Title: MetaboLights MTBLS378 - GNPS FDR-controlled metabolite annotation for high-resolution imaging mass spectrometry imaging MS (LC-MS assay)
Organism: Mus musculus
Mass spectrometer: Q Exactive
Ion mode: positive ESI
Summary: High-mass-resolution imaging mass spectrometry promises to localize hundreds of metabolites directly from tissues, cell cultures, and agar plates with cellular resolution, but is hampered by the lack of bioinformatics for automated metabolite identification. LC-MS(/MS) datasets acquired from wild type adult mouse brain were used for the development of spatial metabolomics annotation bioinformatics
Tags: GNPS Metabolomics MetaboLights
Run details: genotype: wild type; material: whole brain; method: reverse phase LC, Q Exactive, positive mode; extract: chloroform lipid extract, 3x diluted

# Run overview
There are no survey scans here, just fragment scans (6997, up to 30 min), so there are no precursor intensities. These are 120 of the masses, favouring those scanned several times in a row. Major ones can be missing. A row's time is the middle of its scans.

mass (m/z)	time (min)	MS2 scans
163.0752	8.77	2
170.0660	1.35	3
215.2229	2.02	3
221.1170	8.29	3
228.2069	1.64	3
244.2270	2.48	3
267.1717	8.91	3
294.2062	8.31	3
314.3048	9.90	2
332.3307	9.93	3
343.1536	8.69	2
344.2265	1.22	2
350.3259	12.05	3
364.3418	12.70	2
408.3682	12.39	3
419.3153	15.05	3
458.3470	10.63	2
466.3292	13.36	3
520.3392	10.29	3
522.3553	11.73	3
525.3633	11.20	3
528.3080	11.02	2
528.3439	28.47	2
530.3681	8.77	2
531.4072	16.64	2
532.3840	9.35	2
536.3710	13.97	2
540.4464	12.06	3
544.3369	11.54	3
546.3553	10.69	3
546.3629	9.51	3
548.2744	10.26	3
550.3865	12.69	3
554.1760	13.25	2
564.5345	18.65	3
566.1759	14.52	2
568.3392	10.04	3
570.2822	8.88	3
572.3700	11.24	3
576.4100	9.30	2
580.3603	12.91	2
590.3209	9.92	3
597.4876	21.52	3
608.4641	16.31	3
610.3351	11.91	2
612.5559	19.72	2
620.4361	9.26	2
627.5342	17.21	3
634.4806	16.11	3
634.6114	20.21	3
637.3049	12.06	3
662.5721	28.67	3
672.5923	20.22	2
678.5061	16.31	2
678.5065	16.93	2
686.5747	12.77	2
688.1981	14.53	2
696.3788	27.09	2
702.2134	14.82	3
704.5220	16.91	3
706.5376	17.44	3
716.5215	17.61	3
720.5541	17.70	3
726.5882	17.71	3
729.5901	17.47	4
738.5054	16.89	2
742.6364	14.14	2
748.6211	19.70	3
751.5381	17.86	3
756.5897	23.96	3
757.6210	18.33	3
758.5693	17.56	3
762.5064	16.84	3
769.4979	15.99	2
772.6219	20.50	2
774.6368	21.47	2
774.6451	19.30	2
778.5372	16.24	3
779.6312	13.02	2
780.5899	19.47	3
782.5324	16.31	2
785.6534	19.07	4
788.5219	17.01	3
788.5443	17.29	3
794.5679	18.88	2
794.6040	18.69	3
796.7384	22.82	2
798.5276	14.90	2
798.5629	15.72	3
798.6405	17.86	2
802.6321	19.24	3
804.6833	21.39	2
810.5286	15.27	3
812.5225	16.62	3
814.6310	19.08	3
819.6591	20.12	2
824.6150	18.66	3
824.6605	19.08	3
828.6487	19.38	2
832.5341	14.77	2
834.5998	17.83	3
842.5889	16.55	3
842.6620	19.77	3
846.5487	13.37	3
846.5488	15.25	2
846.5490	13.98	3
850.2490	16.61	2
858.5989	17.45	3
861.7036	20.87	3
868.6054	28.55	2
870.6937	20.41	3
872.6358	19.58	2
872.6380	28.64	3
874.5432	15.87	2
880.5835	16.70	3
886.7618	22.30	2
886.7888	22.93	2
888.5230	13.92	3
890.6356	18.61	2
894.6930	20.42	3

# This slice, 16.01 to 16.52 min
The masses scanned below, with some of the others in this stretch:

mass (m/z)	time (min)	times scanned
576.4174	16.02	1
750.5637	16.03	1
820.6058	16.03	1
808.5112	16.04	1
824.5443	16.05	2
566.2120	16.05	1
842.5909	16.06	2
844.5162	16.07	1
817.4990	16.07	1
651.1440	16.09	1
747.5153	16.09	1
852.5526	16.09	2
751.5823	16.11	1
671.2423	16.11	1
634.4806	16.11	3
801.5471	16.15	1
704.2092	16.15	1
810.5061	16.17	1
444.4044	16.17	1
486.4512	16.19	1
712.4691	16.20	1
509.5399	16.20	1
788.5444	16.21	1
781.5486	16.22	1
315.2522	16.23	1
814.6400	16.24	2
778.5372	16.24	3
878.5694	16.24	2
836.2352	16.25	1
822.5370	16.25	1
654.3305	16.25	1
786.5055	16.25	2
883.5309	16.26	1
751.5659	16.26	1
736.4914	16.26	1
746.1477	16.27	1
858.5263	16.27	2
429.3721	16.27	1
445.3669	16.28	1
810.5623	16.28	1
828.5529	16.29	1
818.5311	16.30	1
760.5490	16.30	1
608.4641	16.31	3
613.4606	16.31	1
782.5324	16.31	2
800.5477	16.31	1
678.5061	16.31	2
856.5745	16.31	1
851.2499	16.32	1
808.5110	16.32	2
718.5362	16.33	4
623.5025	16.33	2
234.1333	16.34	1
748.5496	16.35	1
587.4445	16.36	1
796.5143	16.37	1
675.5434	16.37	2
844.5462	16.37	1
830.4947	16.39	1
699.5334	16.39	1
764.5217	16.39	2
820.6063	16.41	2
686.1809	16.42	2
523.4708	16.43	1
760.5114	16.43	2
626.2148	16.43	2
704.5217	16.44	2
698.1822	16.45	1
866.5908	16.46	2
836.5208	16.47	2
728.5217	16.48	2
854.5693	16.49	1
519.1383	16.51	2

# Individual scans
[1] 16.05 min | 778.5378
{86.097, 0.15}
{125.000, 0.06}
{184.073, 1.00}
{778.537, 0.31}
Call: Lipid: PC 36:6 (C44H76NO8P, [M+H]+).
Peak assignments:
- 86.097 C5H12N+
- 125.000 C2H6O4P+
- 778.537 C44H77NO8P+ precursor

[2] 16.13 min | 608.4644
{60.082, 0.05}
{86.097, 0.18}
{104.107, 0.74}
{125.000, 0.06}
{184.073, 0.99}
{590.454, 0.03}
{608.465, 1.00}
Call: [M+H]+ of LPC 24:0, C32H66NO7P (rule-based lipid annotation).
Peak assignments:
- 60.082 C3H10N+
- 86.097 C5H12N+
- 104.107 C5H14NO+
- 125.000 C2H6O4P+
- 608.465 C32H67NO7P+ precursor

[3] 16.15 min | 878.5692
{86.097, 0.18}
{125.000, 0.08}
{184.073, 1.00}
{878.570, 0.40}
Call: PC 44:12, C52H80NO8P, [M+H]+; phosphatidylcholine by its class-specific fragments.
Peak assignments:
- 86.097 C5H12N+
- 125.000 C2H6O4P+
- 878.570 C52H81NO8P+ precursor

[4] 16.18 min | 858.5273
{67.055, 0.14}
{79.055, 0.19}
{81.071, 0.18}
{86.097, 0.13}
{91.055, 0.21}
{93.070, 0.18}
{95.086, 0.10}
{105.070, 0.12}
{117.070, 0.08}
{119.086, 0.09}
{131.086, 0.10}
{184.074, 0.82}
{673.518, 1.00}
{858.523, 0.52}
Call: Level 3: PS 42:9 | C48H76NO10P | [M+H]+.
Peak assignments:
- 67.055 C5H7+
- 79.055 C6H7+
- 81.071 C6H9+
- 91.055 C7H7+
- 93.070 C7H9+
- 95.086 C7H11+
- 105.070 C8H9+
- 117.070 C9H9+
- 119.086 C9H11+
- 131.086 C10H11+
- 858.523 C48H77NO10P+ precursor

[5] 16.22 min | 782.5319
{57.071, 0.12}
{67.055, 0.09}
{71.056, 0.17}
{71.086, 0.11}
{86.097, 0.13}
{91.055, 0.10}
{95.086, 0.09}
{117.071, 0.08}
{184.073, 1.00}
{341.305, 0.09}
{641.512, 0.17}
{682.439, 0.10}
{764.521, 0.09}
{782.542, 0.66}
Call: Best ion formula, uncertain: C43H77NO9P+. (p = 0.75). Likely class: Glycerophospholipids.
Peak assignments:
- 57.071 C4H9+
- 67.055 C5H7+
- 71.086 C5H11+
- 86.097 C5H12N+
- 91.055 C7H7+
- 95.086 C7H11+
- 117.071 C9H9+
- 341.305 C21H41O3+
- 782.542 C43H77NO9P+ precursor

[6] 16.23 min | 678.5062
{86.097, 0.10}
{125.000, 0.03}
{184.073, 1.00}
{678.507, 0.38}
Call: [M+H]+ of PC 28:0, C36H72NO8P (rule-based lipid annotation).
Peak assignments:
- 86.097 C5H12N+
- 678.507 C36H73NO8P+ precursor

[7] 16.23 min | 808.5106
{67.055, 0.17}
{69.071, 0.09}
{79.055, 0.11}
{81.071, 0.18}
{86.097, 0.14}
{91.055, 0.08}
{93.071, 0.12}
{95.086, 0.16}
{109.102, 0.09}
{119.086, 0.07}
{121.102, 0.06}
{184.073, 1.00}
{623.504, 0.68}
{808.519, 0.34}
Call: Lipid: PS 38:6 (C44H74NO10P, [M+H]+).
Peak assignments:
- 67.055 C5H7+
- 69.071 C5H9+
- 79.055 C6H7+
- 81.071 C6H9+
- 91.055 C7H7+
- 93.071 C7H9+
- 95.086 C7H11+
- 109.102 C8H13+
- 119.086 C9H11+
- 121.102 C9H13+
- 808.519 C44H75NO10P+ precursor

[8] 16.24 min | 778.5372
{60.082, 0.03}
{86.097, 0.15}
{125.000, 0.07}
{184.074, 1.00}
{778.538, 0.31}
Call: [M+H]+ of PC 36:6, C44H76NO8P (rule-based lipid annotation).
Peak assignments:
- 86.097 C5H12N+
- 125.000 C2H6O4P+
- 778.538 C44H77NO8P+ precursor

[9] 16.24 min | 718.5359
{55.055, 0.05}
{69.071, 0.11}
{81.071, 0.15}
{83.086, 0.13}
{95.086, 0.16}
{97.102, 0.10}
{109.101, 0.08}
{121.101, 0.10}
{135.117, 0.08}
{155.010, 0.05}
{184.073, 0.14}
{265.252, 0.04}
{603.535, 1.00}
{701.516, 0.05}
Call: Composition C39H77NO8P+; not identified further.

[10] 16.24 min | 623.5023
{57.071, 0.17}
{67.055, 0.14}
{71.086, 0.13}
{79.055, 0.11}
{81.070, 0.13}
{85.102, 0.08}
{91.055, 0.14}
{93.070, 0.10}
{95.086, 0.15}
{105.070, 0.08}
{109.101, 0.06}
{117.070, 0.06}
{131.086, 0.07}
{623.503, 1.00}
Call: Best ion formula, uncertain: C41H67O4+.
Peak assignments:
- 57.071 C4H9+
- 67.055 C5H7+
- 71.086 C5H11+
- 79.055 C6H7+
- 81.070 C6H9+
- 85.102 C6H13+
- 91.055 C7H7+
- 93.070 C7H9+
- 95.086 C7H11+
- 105.070 C8H9+
- 109.101 C8H13+
- 117.070 C9H9+
- 131.086 C10H11+
- 623.503 C41H67O4+ precursor

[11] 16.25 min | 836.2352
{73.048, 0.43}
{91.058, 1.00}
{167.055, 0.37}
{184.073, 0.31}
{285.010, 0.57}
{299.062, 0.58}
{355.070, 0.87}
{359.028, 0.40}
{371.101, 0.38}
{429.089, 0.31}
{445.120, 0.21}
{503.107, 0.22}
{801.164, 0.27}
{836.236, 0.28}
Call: Reads as siloxane background ion. (p = 0.95)

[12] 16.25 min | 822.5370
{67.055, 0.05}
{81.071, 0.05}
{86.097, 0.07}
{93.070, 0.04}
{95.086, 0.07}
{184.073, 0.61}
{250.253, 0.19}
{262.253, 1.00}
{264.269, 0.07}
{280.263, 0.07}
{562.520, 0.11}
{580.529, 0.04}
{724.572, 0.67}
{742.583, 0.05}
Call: Small ions: 95.086 C7H11+, 86.097 C5H12N+, 81.071 C6H9+.

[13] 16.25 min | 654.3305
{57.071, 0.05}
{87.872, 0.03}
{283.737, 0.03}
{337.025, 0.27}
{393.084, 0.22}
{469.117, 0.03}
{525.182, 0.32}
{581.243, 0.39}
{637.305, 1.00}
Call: Best ion formula, uncertain: C33H54NO8P2+.

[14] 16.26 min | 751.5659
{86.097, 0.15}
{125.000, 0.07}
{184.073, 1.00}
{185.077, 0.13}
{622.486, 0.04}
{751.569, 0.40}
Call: Tentatively the lipid PC 32:0;O (C40H80NO9P, [M+H]+). What was isolated is the M+1 isotope of that ion. (p = 0.71)

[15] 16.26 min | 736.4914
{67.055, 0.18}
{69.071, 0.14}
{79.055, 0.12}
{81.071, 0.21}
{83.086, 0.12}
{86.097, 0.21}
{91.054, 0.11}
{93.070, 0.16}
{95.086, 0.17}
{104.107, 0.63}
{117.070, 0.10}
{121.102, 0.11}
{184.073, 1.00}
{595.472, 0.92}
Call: Composition C41H71NO8P+; not identified further. (p = 0.99). Likely class: Glycerophospholipids.
Peak assignments:
- 67.055 C5H7+
- 69.071 C5H9+
- 79.055 C6H7+
- 81.071 C6H9+
- 83.086 C6H11+
- 86.097 C5H12N+
- 91.054 C7H7+
- 93.070 C7H9+
- 95.086 C7H11+
- 104.107 C5H14NO+
- 117.070 C9H9+
- 121.102 C9H13+

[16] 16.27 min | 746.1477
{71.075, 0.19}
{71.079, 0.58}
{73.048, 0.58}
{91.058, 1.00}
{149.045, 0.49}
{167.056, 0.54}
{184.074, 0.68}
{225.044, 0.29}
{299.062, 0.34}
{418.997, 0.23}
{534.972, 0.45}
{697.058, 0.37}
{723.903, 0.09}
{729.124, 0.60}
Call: Losses from the precursor: NH3 to 729.124.

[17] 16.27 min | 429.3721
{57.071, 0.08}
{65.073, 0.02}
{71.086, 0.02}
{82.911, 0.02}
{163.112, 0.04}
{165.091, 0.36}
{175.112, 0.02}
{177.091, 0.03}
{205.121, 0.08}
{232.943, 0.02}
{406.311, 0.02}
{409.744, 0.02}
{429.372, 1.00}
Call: Best ion formula, uncertain: C29H49O2+. (p = 0.81). Likely class: Prenol lipids.
Possible structures (probability):
- Cc1c(C)c2c(c(C)c1O)CCC(C)(C=CCC(C)CCCC(C)CCCC(C)C)O2 as [M+H]+ (0.20)
- 13-hydroxy-alpha-tocopherol, Cc1c(C)c2c(c(C)c1O)CCC(C)(CCCC(C)CCCC(C)CCCC(C)CO)O2 as [M+H-H2O]+ (0.04)
- Cc1c(C)c2c(c(C)c1O)CCC(C)(CCCC(C)CCCC(C)CCCC(C)(C)O)O2 as [M+H-H2O]+ (0.03)
- Cc1c(C)c2c(c(C)c1O)CCC(C)(CCCC(C)CCCC(C)CCC1CC1C)O2 as [M+H]+ (0.03)
- something else (0.70)
Peak assignments:
- 57.071 C4H9+
- 71.086 C5H11+
- 163.112 C11H15O+
- 165.091 C10H13O2+
- 175.112 C12H15O+
- 177.091 C11H13O2+
- 429.372 C29H49O2+ precursor

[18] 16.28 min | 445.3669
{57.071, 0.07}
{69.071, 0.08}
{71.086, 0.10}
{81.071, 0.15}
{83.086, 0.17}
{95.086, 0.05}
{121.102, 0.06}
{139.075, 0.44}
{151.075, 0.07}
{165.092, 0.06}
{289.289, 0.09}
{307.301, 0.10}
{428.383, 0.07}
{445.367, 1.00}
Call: Best ion formula, uncertain: C29H49O3+. (p = 0.79).
Possible structures for C29H48O3 [M+H]+ (probability):
- CC(=O)OC1CCC2(C)C(CCC3C4CCC(C(C)CCCC(C)C)C4(C)CC(=O)C32)C1 (0.16)
- CC(=O)OC1CC2(C)C(CCC3C2CCC2(C)C(C(C)CCCC(C)C)CCC32)CC1=O (0.13)
- CC(=O)OCC12CC(=O)CCC1CCC1C3CCC(C(C)CCCC(C)C)C3(C)CCC12 (0.07)
- CC(=O)OC1CCC2(C)C(C1)C(=O)CC1C2CCC2(C)C(C(C)CCCC(C)C)CCC12 (0.05)
- something else (0.59)
Peak assignments:
- 57.071 C4H9+
- 69.071 C5H9+
- 71.086 C5H11+
- 81.071 C6H9+
- 83.086 C6H11+
- 95.086 C7H11+
- 121.102 C9H13+
- 139.075 C8H11O2+
- 151.075 C9H11O2+
- 165.092 C10H13O2+
- 289.289 C21H37+ (C8H12O3 lost)
- 307.301 C21H39O+ (C8H10O2 lost)
- 445.367 C29H49O3+ precursor

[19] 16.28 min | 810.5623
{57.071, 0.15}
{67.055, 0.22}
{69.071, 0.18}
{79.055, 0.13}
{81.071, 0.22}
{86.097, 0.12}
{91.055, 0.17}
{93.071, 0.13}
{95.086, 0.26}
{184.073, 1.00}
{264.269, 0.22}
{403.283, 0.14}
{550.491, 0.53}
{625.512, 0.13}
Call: Tentatively the lipid PS O-39:5 (C45H80NO9P, [M+H]+). (p = 0.55).
Peak assignments:
- 57.071 C4H9+
- 67.055 C5H7+
- 69.071 C5H9+
- 79.055 C6H7+
- 81.071 C6H9+
- 86.097 C5H12N+
- 91.055 C7H7+
- 93.071 C7H9+
- 95.086 C7H11+
- 264.269 C18H34N+

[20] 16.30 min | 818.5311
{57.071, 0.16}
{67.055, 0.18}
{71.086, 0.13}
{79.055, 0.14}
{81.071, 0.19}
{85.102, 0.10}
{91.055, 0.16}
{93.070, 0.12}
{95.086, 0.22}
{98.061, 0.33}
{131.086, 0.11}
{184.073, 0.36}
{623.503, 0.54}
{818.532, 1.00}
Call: Best ion formula, uncertain: C44H78NNaO9P+. Another ion of the same compound would help confirm this. (p = 0.53).
Peak assignments:
- 57.071 C4H9+
- 67.055 C5H7+
- 71.086 C5H11+
- 79.055 C6H7+
- 81.071 C6H9+
- 85.102 C6H13+
- 91.055 C7H7+
- 93.070 C7H9+
- 95.086 C7H11+
- 98.061 C5H8NO+
- 131.086 C10H11+
- 818.532 C44H78NNaO9P+ precursor

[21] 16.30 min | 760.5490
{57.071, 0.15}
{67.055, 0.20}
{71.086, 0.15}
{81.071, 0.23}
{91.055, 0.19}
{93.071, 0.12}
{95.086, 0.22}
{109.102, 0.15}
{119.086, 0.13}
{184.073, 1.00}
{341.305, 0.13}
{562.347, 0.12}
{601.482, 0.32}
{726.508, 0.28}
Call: Best ion formula, uncertain: C41H79NO9P+. (p = 0.65). Likely class: Glycerophospholipids.
Peak assignments:
- 57.071 C4H9+
- 67.055 C5H7+
- 71.086 C5H11+
- 81.071 C6H9+
- 91.055 C7H7+
- 93.071 C7H9+
- 95.086 C7H11+
- 109.102 C8H13+
- 119.086 C9H11+
- 726.508 C40H73NO8P+

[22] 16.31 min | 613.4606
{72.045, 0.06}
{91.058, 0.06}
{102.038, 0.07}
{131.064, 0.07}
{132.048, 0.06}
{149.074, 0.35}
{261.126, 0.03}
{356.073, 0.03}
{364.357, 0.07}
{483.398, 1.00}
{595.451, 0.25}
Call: Losses from the precursor: H2O to 595.451. Small ions: 72.045 C3H6NO+. Ranked ion formulas (unconfirmed): C34H65N2O5S+ 0.12.

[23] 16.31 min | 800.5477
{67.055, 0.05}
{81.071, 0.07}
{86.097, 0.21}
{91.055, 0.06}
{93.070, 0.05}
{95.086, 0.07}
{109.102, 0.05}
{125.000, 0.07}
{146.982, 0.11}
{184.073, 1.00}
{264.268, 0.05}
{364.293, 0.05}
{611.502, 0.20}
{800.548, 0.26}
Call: Small ions: 95.086 C7H11+, 91.055 C7H7+, 86.097 C5H12N+, 81.071 C6H9+, 67.055 C5H7+.

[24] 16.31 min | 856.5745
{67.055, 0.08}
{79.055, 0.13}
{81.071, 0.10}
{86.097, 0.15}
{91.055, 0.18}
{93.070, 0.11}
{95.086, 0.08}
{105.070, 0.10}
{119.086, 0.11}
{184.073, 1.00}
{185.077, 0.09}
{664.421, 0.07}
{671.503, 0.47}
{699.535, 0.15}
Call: Small ions: 119.086 C9H11+, 105.070 C8H9+, 95.086 C7H11+, 93.070 C7H9+, 91.055 C7H7+, 86.097 C5H12N+, 81.071 C6H9+, 79.055 C6H7+, 67.055 C5H7+. Commonly read as 91.055 (benzyl or tropylium), though other structures fit.

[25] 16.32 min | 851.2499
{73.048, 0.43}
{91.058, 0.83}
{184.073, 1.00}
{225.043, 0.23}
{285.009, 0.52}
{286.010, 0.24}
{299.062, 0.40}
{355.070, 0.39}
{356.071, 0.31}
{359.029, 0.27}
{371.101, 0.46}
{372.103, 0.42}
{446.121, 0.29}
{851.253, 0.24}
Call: Reads as siloxane background ion. (p = 0.95)

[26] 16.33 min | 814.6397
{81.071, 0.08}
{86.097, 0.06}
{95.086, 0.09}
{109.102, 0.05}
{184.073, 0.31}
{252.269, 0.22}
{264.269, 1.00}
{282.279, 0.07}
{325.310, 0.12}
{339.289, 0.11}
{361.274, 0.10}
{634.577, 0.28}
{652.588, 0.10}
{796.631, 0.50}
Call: Losses from the precursor: H2O to 796.631, C6H10O5 to 652.588, C6H12O6 to 634.577. Small ions: 109.102 C8H13+, 95.086 C7H11+, 86.097 C5H12N+, 81.071 C6H9+.

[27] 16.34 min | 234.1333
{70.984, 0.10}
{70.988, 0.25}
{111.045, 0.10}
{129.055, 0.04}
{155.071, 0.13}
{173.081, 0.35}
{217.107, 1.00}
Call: Composition C10H20NO5+; not identified further. (p = 1.00).
Peak assignments:
- 111.045 C6H7O2+
- 155.071 C8H11O3+
- 173.081 C8H13O4+ (C2H7NO lost)
- 217.107 C10H17O5+ (NH3 lost)

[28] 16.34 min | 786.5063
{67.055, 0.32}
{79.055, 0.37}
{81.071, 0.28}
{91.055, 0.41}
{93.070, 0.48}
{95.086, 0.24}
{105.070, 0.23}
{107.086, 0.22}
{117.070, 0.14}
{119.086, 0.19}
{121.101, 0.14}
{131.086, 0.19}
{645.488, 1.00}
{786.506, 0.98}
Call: Composition C45H73NO8P+; not identified further. (p = 1.00). Likely class: Glycerophospholipids.
Peak assignments:
- 67.055 C5H7+
- 79.055 C6H7+
- 81.071 C6H9+
- 91.055 C7H7+
- 93.070 C7H9+
- 95.086 C7H11+
- 105.070 C8H9+
- 107.086 C8H11+
- 117.070 C9H9+
- 119.086 C9H11+
- 121.101 C9H13+
- 131.086 C10H11+
- 786.506 C45H73NO8P+ precursor

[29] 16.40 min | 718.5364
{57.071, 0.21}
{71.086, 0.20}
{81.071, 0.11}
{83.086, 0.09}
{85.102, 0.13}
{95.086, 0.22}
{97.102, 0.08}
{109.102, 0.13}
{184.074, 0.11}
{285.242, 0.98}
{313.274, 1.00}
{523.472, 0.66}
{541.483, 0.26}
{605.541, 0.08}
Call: Best ion formula, uncertain: C39H77NO8P+. (p = 0.82). Likely class: Glycerophospholipids.
Peak assignments:
- 57.071 C4H9+
- 71.086 C5H11+
- 81.071 C6H9+
- 83.086 C6H11+
- 85.102 C6H13+
- 95.086 C7H11+
- 97.102 C7H13+
- 109.102 C8H13+
- 285.242 C17H33O3+
- 523.472 C33H63O4+ (C6H14NO4P lost)
- 541.483 C33H65O5+ (C6H12NO3P lost)

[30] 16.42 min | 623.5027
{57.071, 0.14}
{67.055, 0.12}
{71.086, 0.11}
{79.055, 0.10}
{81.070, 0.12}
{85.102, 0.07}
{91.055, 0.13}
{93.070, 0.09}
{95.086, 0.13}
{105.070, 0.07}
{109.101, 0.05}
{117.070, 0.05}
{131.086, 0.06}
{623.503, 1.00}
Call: Best ion formula, uncertain: C41H67O4+.
Peak assignments:
- 57.071 C4H9+
- 67.055 C5H7+
- 71.086 C5H11+
- 79.055 C6H7+
- 81.070 C6H9+
- 85.102 C6H13+
- 91.055 C7H7+
- 93.070 C7H9+
- 95.086 C7H11+
- 105.070 C8H9+
- 109.101 C8H13+
- 117.070 C9H9+
- 131.086 C10H11+
- 623.503 C41H67O4+ precursor

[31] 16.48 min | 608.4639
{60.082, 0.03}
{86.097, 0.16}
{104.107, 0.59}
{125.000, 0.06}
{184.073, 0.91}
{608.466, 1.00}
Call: lysophosphatidylcholine; LPC 24:0; C32H66NO7P; [M+H]+.
Peak assignments:
- 86.097 C5H12N+
- 104.107 C5H14NO+
- 125.000 C2H6O4P+
- 608.466 C32H67NO7P+ precursor

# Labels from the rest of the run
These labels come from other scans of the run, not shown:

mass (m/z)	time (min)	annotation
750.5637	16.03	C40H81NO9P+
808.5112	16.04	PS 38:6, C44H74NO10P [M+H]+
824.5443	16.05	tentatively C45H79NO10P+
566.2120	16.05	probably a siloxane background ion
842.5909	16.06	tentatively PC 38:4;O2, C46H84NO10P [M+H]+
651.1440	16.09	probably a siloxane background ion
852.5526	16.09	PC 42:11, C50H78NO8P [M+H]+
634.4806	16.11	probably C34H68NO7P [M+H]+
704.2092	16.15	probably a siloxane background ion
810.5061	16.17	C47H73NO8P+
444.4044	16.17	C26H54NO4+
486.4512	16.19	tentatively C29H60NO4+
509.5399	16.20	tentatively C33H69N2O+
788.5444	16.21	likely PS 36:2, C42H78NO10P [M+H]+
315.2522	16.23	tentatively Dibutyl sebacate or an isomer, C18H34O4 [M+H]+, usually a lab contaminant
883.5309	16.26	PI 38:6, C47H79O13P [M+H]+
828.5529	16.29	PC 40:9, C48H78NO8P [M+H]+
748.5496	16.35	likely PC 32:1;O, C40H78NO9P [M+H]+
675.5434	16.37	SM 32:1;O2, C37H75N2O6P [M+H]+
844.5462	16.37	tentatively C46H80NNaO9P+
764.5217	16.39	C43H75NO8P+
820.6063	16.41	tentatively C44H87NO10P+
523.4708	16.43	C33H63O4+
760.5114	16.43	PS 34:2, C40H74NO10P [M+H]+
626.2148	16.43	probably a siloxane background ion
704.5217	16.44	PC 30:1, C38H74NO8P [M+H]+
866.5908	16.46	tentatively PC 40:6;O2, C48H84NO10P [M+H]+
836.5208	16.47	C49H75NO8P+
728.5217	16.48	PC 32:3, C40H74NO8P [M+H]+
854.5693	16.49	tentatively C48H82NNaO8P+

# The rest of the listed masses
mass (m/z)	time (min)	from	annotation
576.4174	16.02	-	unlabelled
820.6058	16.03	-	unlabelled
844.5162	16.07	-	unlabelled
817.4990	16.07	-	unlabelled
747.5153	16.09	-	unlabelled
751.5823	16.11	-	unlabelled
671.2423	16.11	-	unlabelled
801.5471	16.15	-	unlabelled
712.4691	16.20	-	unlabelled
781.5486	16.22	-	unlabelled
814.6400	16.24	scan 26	unlabelled
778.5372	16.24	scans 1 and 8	PC 36:6, C44H76NO8P [M+H]+
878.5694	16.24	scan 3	PC 44:12, C52H80NO8P [M+H]+
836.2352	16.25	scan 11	probably a siloxane background ion
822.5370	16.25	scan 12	unlabelled
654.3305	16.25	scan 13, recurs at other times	tentatively C33H54NO8P2+ (perhaps background, or a peak's tail)
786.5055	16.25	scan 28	C45H73NO8P+
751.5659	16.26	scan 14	perhaps an isotope peak of C40H81NO9P+
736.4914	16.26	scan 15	C41H71NO8P+
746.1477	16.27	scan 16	unlabelled
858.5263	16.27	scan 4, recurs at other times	PS 42:9, C48H76NO10P [M+H]+ (perhaps background, or a peak's tail)
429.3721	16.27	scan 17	tentatively C29H49O2+
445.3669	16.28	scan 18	tentatively C29H49O3+
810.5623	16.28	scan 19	tentatively PS O-39:5, C45H80NO9P [M+H]+
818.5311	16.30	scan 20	tentatively C44H78NNaO9P+
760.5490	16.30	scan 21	tentatively C41H79NO9P+
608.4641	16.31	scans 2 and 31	LPC 24:0, C32H66NO7P [M+H]+
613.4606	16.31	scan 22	unlabelled
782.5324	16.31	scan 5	tentatively C43H77NO9P+
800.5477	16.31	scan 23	unlabelled
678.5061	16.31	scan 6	PC 28:0, C36H72NO8P [M+H]+
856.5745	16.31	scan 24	unlabelled
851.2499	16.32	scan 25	probably a siloxane background ion
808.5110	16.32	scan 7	PS 38:6, C44H74NO10P [M+H]+
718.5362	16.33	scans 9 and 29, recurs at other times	probably C39H77NO8P+ (perhaps background, or a peak's tail)
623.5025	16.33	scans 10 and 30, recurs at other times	tentatively C41H67O4+ (perhaps background, or a peak's tail)
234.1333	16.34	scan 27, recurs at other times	C10H20NO5+ (perhaps background, or a peak's tail)
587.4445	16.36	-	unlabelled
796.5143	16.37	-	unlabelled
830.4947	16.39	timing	probably [M+Na]+ of the molecule that gives 808.5110 (PS 38:6)
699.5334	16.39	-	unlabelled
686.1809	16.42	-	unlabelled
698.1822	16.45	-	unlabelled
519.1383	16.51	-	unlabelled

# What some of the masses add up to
- At 16.32 min, 2 masses probably come from one molecule, PS 38:6 (C44H74NO10P): 808.5110 [M+H]+ and 830.4947 [M+Na]+.